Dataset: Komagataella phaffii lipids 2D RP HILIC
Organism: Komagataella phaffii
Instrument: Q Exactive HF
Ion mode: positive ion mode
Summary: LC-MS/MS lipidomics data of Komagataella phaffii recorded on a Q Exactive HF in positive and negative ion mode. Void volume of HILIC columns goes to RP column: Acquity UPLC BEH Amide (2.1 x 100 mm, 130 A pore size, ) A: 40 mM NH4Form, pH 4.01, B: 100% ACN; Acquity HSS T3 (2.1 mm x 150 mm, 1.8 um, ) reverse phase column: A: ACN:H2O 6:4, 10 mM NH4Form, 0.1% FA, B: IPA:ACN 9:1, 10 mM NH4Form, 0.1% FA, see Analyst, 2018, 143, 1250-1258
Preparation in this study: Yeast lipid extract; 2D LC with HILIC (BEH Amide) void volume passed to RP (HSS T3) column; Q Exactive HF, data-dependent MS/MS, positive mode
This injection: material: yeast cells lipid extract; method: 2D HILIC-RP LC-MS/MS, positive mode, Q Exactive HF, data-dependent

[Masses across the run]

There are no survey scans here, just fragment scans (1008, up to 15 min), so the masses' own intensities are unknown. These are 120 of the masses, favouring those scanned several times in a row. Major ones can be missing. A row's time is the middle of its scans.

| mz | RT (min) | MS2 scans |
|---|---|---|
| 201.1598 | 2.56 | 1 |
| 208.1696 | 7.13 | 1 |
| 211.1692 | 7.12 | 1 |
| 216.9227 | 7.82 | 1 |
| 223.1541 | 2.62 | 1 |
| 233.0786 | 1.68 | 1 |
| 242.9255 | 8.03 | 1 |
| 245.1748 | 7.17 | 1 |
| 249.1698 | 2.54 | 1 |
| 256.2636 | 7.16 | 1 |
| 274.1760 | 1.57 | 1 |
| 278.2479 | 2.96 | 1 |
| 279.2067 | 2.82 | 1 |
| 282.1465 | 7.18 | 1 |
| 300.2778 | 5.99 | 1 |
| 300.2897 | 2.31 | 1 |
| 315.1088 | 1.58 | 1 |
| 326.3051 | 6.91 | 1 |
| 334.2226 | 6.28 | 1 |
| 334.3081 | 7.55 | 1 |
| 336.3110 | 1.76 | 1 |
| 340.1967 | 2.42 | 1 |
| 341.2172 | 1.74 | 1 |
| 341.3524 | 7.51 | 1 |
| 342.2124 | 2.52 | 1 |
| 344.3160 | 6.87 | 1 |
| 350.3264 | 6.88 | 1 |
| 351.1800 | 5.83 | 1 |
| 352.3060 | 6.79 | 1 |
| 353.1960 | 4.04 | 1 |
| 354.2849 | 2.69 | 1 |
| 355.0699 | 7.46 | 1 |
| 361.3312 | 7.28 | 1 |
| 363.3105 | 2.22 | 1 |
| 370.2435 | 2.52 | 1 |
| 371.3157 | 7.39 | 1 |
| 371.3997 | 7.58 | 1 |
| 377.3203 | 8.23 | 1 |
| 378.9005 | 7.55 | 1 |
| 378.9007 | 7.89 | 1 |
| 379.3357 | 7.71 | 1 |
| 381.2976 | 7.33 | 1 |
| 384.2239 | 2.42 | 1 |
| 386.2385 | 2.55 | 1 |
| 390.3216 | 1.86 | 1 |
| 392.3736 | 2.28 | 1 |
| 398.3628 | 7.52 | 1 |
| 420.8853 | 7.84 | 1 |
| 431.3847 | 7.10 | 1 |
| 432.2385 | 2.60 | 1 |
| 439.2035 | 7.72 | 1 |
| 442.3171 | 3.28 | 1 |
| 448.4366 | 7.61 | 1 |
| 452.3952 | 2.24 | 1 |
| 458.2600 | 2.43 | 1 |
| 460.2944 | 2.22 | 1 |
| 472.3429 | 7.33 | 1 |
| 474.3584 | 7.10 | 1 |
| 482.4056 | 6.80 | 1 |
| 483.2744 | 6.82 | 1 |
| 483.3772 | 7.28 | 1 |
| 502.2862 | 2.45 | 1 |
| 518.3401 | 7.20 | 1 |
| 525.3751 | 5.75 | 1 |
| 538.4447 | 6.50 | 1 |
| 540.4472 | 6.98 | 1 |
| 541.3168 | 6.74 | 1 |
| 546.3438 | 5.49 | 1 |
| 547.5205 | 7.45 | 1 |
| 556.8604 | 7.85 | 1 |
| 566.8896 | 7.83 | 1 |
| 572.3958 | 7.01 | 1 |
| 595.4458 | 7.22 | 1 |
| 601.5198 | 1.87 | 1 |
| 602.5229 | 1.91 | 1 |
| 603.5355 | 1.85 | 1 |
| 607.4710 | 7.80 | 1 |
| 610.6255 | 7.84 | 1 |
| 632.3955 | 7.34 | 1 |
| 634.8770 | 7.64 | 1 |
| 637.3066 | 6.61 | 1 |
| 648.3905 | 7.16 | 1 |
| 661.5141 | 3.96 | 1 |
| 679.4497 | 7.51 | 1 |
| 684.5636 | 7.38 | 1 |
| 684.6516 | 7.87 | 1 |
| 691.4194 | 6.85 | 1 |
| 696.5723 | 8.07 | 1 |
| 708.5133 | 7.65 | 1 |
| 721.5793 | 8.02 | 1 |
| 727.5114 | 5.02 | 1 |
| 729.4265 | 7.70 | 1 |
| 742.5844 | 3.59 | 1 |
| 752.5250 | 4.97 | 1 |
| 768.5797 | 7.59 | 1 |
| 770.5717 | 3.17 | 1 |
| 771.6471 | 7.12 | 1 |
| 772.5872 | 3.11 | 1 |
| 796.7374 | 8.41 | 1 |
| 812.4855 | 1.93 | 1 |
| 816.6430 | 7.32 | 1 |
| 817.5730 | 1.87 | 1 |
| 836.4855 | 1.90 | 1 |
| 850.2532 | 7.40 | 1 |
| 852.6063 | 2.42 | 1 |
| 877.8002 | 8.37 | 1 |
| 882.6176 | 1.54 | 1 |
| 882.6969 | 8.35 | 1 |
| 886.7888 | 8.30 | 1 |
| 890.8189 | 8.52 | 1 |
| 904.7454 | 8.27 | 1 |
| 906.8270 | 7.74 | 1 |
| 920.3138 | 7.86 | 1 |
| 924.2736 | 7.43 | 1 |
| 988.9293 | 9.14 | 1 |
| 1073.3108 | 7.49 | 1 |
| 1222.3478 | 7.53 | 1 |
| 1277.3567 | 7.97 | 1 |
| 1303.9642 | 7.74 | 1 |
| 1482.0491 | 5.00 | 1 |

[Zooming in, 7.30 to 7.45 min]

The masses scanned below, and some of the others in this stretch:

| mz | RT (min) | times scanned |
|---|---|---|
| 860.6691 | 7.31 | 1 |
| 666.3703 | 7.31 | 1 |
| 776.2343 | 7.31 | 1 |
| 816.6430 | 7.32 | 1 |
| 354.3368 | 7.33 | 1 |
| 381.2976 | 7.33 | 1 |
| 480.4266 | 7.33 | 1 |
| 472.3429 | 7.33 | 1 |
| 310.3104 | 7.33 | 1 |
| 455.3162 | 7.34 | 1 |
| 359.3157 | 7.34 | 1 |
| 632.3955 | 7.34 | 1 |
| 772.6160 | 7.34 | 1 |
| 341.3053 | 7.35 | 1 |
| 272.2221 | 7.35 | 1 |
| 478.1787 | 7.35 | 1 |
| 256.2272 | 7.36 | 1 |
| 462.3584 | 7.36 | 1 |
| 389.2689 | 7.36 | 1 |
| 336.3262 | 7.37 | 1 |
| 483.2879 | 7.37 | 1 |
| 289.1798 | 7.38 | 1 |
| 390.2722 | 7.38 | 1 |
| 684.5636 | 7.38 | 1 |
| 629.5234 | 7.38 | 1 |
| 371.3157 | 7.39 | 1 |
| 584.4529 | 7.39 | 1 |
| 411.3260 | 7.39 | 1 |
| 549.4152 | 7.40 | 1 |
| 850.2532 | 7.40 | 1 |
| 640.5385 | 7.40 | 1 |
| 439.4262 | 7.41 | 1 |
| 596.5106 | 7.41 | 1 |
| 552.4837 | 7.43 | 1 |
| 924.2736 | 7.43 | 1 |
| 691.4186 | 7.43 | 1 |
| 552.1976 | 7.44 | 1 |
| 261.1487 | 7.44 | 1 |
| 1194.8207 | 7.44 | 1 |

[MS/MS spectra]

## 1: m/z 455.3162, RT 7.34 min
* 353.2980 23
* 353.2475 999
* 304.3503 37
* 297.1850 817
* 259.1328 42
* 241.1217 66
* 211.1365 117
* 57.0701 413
Assigned product ions: 353.2475 C24H33O2+, 297.1850 C20H25O2+, 241.1217 C16H17O2+, 57.0701 C4H9+. Ion formula probably C29H43O4+. Estimated probability 0.53.

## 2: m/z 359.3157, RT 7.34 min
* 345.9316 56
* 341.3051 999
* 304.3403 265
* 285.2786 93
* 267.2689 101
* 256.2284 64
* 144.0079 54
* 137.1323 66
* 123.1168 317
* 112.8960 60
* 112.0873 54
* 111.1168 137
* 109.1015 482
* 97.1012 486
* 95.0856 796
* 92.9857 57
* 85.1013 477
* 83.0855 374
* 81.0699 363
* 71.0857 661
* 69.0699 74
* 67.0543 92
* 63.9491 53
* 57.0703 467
Peaks explained: 341.3051 C21H41O3+, 109.1015 C8H13+, 97.1012 C7H13+, 95.0856 C7H11+, 85.1013 C6H13+, 71.0857 C5H11+. MG 18:0, C21H42O4, [M+H]+ (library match). The spectrum gives chain length, not branching or attachment site.

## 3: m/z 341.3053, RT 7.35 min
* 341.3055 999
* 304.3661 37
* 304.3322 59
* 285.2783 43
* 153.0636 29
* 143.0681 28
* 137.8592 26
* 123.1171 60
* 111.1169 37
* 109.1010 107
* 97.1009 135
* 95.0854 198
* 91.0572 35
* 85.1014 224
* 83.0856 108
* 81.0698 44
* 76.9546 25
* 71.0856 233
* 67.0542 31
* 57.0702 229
Elutes with scan 2, and together they fit one molecule, C21H42O4, as [M+H]+ there and [M+H-H2O]+ here. So this ion is probably C21H41O3+.

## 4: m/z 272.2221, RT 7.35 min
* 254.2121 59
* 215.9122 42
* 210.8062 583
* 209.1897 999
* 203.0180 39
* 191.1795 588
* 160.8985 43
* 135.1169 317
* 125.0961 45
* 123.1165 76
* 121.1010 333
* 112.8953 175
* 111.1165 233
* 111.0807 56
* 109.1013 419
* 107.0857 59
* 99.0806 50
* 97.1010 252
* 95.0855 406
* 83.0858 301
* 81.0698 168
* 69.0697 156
Peaks explained: 209.1897 C14H25O+, 191.1795 C14H23+, 109.1013 C8H13+, 95.0855 C7H11+. Ion formula C15H30NO3+; adduct and structure open. Estimated probability 1.00.

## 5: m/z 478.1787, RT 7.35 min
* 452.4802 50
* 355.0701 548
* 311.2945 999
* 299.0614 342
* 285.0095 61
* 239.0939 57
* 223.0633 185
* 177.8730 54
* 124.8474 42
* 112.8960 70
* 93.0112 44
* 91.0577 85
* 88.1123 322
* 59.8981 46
Reads as nickel adduct ion (NiC16H38NO11+). Estimated probability 0.93.

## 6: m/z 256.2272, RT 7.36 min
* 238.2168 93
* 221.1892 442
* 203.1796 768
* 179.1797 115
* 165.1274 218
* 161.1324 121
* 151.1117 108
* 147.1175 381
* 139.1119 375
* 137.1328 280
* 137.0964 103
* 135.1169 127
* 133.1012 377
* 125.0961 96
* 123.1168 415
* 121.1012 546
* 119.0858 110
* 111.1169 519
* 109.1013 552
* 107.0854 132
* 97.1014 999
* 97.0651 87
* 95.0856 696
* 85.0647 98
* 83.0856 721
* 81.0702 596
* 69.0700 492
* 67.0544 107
Ion formula C15H30NO2+; adduct and structure open. Estimated probability 0.99.

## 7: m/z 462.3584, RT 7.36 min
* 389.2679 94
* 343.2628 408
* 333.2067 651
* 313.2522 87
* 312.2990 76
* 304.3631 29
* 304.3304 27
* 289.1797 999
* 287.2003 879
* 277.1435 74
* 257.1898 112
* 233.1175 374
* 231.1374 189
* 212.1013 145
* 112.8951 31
Assigned product ions: 343.2628 C23H35O2+, 333.2067 C20H29O4+, 289.1797 C18H25O3+, 287.2003 C19H27O2+, 233.1175 C14H17O3+, 231.1374 C15H19O2+. Likely formula C28H44O4 ([M+NH4]+, ion C28H48NO4+). Estimated probability 0.83.

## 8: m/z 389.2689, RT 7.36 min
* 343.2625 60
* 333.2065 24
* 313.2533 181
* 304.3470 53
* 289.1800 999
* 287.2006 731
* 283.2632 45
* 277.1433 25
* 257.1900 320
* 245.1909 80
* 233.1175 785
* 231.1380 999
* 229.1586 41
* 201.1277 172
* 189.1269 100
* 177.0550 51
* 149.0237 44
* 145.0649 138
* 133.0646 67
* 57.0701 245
Assigned ions: 289.1800 C18H25O3+, 287.2006 C19H27O2+, 257.1900 C18H25O+, 233.1175 C14H17O3+, 231.1380 C15H19O2+, 57.0701 C4H9+. Ion formula C24H37O4+; adduct and structure open. Estimated probability 0.95.

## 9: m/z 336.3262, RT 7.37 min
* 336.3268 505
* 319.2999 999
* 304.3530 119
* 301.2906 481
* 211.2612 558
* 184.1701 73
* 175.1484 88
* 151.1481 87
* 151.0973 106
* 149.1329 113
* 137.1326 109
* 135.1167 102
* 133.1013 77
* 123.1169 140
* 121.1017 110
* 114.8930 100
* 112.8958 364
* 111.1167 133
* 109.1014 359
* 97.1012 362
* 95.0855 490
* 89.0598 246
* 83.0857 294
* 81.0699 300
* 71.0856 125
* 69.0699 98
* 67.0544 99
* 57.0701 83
Ion formula C22H42NO+; adduct and structure open. Estimated probability 1.00.

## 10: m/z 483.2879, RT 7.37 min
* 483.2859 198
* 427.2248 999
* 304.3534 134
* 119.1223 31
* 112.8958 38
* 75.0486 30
Elutes with scan 7, and the two masses fit one molecule, C28H44O4, as [M+NH4]+ there and [M+K]+ here. That would make the ion C28H44KO4+.

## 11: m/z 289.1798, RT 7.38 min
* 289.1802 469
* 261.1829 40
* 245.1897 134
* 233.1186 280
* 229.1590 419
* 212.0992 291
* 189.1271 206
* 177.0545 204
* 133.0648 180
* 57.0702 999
Losses from the precursor: CO2 to 245.1897, C2H4O2 to 229.1590. Fragment formulas: 245.1897 C17H25O+, 229.1590 C16H21O+, 189.1271 C13H17O+, 177.0545 C10H9O3+, 133.0648 C9H9O+, 57.0702 C4H9+. Likely formula C18H24O3 ([M+H]+, ion C18H25O3+). Estimated probability 0.87.

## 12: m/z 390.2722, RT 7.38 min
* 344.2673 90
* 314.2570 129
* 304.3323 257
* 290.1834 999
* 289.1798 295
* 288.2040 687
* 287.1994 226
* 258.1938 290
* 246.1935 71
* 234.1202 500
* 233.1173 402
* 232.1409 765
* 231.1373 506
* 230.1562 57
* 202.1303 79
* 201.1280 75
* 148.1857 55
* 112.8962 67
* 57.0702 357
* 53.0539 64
Ion formula C24H37O4+; adduct and structure open. The selected precursor is its M+1 isotope peak.

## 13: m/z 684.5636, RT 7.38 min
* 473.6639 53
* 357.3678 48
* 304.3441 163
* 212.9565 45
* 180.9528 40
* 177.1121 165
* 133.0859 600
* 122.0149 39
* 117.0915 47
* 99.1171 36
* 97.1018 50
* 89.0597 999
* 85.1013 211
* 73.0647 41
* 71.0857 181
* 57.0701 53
[M+NH4]+ of C36H74O10; a weak lead is CCCCCCCCCCCCCCCCCCOCCOCCOCCOCCOCCOCCOCCOCCOCCO or something close to it. Estimated probability 0.52.

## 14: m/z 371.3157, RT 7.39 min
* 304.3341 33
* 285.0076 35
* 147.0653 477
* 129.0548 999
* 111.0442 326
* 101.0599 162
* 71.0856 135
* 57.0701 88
Fragments: 147.0653 C6H11O4+, 129.0548 C6H9O3+, 111.0442 C6H7O2+, 101.0599 C5H9O2+. [M+H]+, C22H42O4, CCCCC(CC)COC(=O)CCCCC(=O)OCC(CC)CCCC, Di(2-ethylhexyl) adipate [level 2]

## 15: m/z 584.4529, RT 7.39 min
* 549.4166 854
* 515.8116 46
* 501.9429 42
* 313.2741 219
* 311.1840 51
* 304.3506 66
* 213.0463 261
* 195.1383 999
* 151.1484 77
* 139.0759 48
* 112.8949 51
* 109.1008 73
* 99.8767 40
Losses from the precursor: H2O + NH3 to 549.4166. Assigned product ions: 549.4166 C33H57O6+, 195.1383 C12H19O2+. Likely formula C33H58O7 ([M+NH4]+, ion C33H62NO7+). Estimated probability 0.77.

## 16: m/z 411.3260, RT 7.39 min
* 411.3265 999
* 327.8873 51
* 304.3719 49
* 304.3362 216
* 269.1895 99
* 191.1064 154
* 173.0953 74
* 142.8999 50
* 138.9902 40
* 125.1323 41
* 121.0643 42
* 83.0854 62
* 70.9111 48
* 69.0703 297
Fragments: 269.1895 C19H25O+, 191.1064 C12H15O2+, 173.0953 C12H13O+, 121.0643 C8H9O+, 83.0854 C6H11+, 69.0703 C5H9+. Likely formula C28H42O2 ([M+H]+, ion C28H43O2+). Estimated probability 0.83.
Chance of each structure for C28H42O2 [M+H]+: 0.45 CC(C)C(C)C=CC(C)C1CCC2C3=C(CCC21C)C1(C)CCC(O)CC1=CC3=O; 0.11 CC(C)C(C)C=CC(C)C1CCC2C3=CC=C4CC(O)CCC4(C)C3C(=O)CC21C; 0.44 something else

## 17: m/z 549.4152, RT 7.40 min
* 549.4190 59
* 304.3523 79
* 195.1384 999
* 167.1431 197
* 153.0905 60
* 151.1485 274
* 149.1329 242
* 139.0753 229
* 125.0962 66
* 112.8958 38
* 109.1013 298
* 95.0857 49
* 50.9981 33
Comes out with scan 15, and together they fit one molecule, C33H58O7, as [M+NH4]+ there and [M+H-H2O]+ here. The ion is then C33H57O6+.

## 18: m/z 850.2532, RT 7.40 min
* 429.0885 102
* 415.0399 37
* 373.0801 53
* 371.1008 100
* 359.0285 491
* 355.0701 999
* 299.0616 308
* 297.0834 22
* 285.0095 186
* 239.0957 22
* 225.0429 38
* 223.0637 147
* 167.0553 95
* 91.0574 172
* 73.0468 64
Reads as siloxane background ion. Estimated probability 0.95.

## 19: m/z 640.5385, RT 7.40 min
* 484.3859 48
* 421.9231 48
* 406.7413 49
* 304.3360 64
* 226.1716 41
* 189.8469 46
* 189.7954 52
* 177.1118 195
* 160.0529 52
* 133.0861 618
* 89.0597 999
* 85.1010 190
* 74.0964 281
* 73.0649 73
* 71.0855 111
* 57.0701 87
Fragment formulas: 85.1010 C6H13+, 73.0649 C4H9O+, 71.0855 C5H11+, 57.0701 C4H9+. Ion formula C34H74NO9+; adduct and structure open. Estimated probability 0.98. Class: Organooxygen compounds.

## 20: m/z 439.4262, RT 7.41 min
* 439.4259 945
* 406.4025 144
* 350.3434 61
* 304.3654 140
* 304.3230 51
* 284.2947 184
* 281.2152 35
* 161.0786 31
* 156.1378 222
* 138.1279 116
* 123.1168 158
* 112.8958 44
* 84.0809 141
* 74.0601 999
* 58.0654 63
Peaks explained: 284.2947 C18H38NO+, 156.1378 C9H18NO+, 138.1279 C9H16N+, 123.1168 C9H15+, 84.0809 C5H10N+, 74.0601 C3H8NO+. [M+H]+ of C27H54N2O2; a weak lead is CCCCCCCCCCCCCCCCCC(=O)NC1CC(C)(C)N(O)C(C)(C)C1 or something close to it. Estimated probability 0.51.
Chance of each structure for C27H54N2O2 [M+H]+: 0.41 CCCCCCCCCCCCCCCCCC(=O)NC1CC(C)(C)N(O)C(C)(C)C1; 0.59 something else

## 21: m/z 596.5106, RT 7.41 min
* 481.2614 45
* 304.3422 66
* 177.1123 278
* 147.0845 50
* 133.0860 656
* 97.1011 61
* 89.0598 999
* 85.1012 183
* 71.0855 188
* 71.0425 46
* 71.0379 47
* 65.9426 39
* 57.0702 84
Peaks explained: 97.1011 C7H13+, 85.1012 C6H13+, 71.0855 C5H11+, 57.0702 C4H9+. Likely formula C32H66O8 ([M+NH4]+, ion C32H70NO8+). Estimated probability 0.83. Class: Organooxygen compounds.
Chance of each structure for C32H66O8 [M+NH4]+: 0.49 CCCCCCCCCCCCCCCCCCOCCOCCOCCOCCOCCOCCOCCO; 0.51 something else

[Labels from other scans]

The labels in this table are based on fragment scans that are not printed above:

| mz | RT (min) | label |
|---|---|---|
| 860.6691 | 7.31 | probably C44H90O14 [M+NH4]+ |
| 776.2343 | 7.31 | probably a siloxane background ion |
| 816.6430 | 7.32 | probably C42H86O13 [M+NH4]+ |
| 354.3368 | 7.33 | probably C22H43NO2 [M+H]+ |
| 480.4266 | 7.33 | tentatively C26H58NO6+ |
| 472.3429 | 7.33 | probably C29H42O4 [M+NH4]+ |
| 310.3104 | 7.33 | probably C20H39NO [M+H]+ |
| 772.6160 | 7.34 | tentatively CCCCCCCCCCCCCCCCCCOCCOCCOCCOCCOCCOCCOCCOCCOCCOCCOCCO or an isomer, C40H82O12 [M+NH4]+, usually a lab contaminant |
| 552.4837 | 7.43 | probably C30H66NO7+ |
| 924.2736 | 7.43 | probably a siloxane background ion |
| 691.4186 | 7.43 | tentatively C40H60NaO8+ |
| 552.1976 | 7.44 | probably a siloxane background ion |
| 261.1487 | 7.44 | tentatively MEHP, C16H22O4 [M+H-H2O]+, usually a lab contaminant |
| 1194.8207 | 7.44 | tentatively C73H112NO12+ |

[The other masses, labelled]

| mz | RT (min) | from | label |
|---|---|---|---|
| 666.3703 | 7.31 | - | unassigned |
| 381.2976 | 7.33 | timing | probably [M+Na]+ of the molecule that gives 359.3157 (putatively MG 18:0) |
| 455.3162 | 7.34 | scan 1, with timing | probably [M+H]+ of the molecule that gives 472.3429 (C29H42O4) |
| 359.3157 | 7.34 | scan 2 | putatively MG 18:0, C21H42O4 [M+H]+ |
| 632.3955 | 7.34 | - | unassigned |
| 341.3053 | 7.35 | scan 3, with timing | probably [M+H-H2O]+ of the molecule that gives 359.3157 (putatively MG 18:0) |
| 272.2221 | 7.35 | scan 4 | C15H30NO3+ |
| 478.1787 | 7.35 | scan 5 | probably a nickel adduct ion |
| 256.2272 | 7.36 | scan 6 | C15H30NO2+ |
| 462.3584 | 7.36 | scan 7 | probably C28H44O4 [M+NH4]+ |
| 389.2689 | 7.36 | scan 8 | C24H37O4+ |
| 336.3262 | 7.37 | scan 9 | C22H42NO+ |
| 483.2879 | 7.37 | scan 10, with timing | probably [M+K]+ of the molecule that gives 462.3584 (C28H44O4) |
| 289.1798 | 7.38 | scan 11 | probably C18H24O3 [M+H]+ |
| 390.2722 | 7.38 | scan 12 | perhaps an isotope peak of C24H37O4+ |
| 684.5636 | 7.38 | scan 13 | tentatively CCCCCCCCCCCCCCCCCCOCCOCCOCCOCCOCCOCCOCCOCCOCCO or an isomer, C36H74O10 [M+NH4]+, usually a lab contaminant |
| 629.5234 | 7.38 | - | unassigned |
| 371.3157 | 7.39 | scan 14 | putatively Di(2-ethylhexyl) adipate, C22H42O4 [M+H]+, usually a lab contaminant |
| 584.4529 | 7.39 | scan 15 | probably C33H58O7 [M+NH4]+ |
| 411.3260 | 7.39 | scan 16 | probably C28H42O2 [M+H]+ |
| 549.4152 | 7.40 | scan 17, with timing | probably [M+H-H2O]+ of the molecule that gives 584.4529 (C33H58O7) |
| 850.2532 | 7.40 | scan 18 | probably a siloxane background ion |
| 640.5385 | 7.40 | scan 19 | C34H74NO9+ |
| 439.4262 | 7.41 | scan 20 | tentatively CCCCCCCCCCCCCCCCCC(=O)NC1CC(C)(C)N(O)C(C)(C)C1 or an isomer, C27H54N2O2 [M+H]+, usually a lab contaminant |
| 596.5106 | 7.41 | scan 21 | probably C32H66O8 [M+NH4]+ |

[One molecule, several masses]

- At 7.33 min, 2 masses probably come from one molecule, C29H42O4: 472.3429 [M+NH4]+ and 455.3162 [M+H]+.
- At 7.34 min, 3 masses probably come from one molecule, putatively MG 18:0 (C21H42O4): 359.3157 [M+H]+, 381.2976 [M+Na]+ and 341.3053 [M+H-H2O]+.
- At 7.36 min, 2 masses probably come from one molecule, C28H44O4: 462.3584 [M+NH4]+ and 483.2879 [M+K]+.
- At 7.39 min, 2 masses probably come from one molecule, C33H58O7: 584.4529 [M+NH4]+ and 549.4152 [M+H-H2O]+.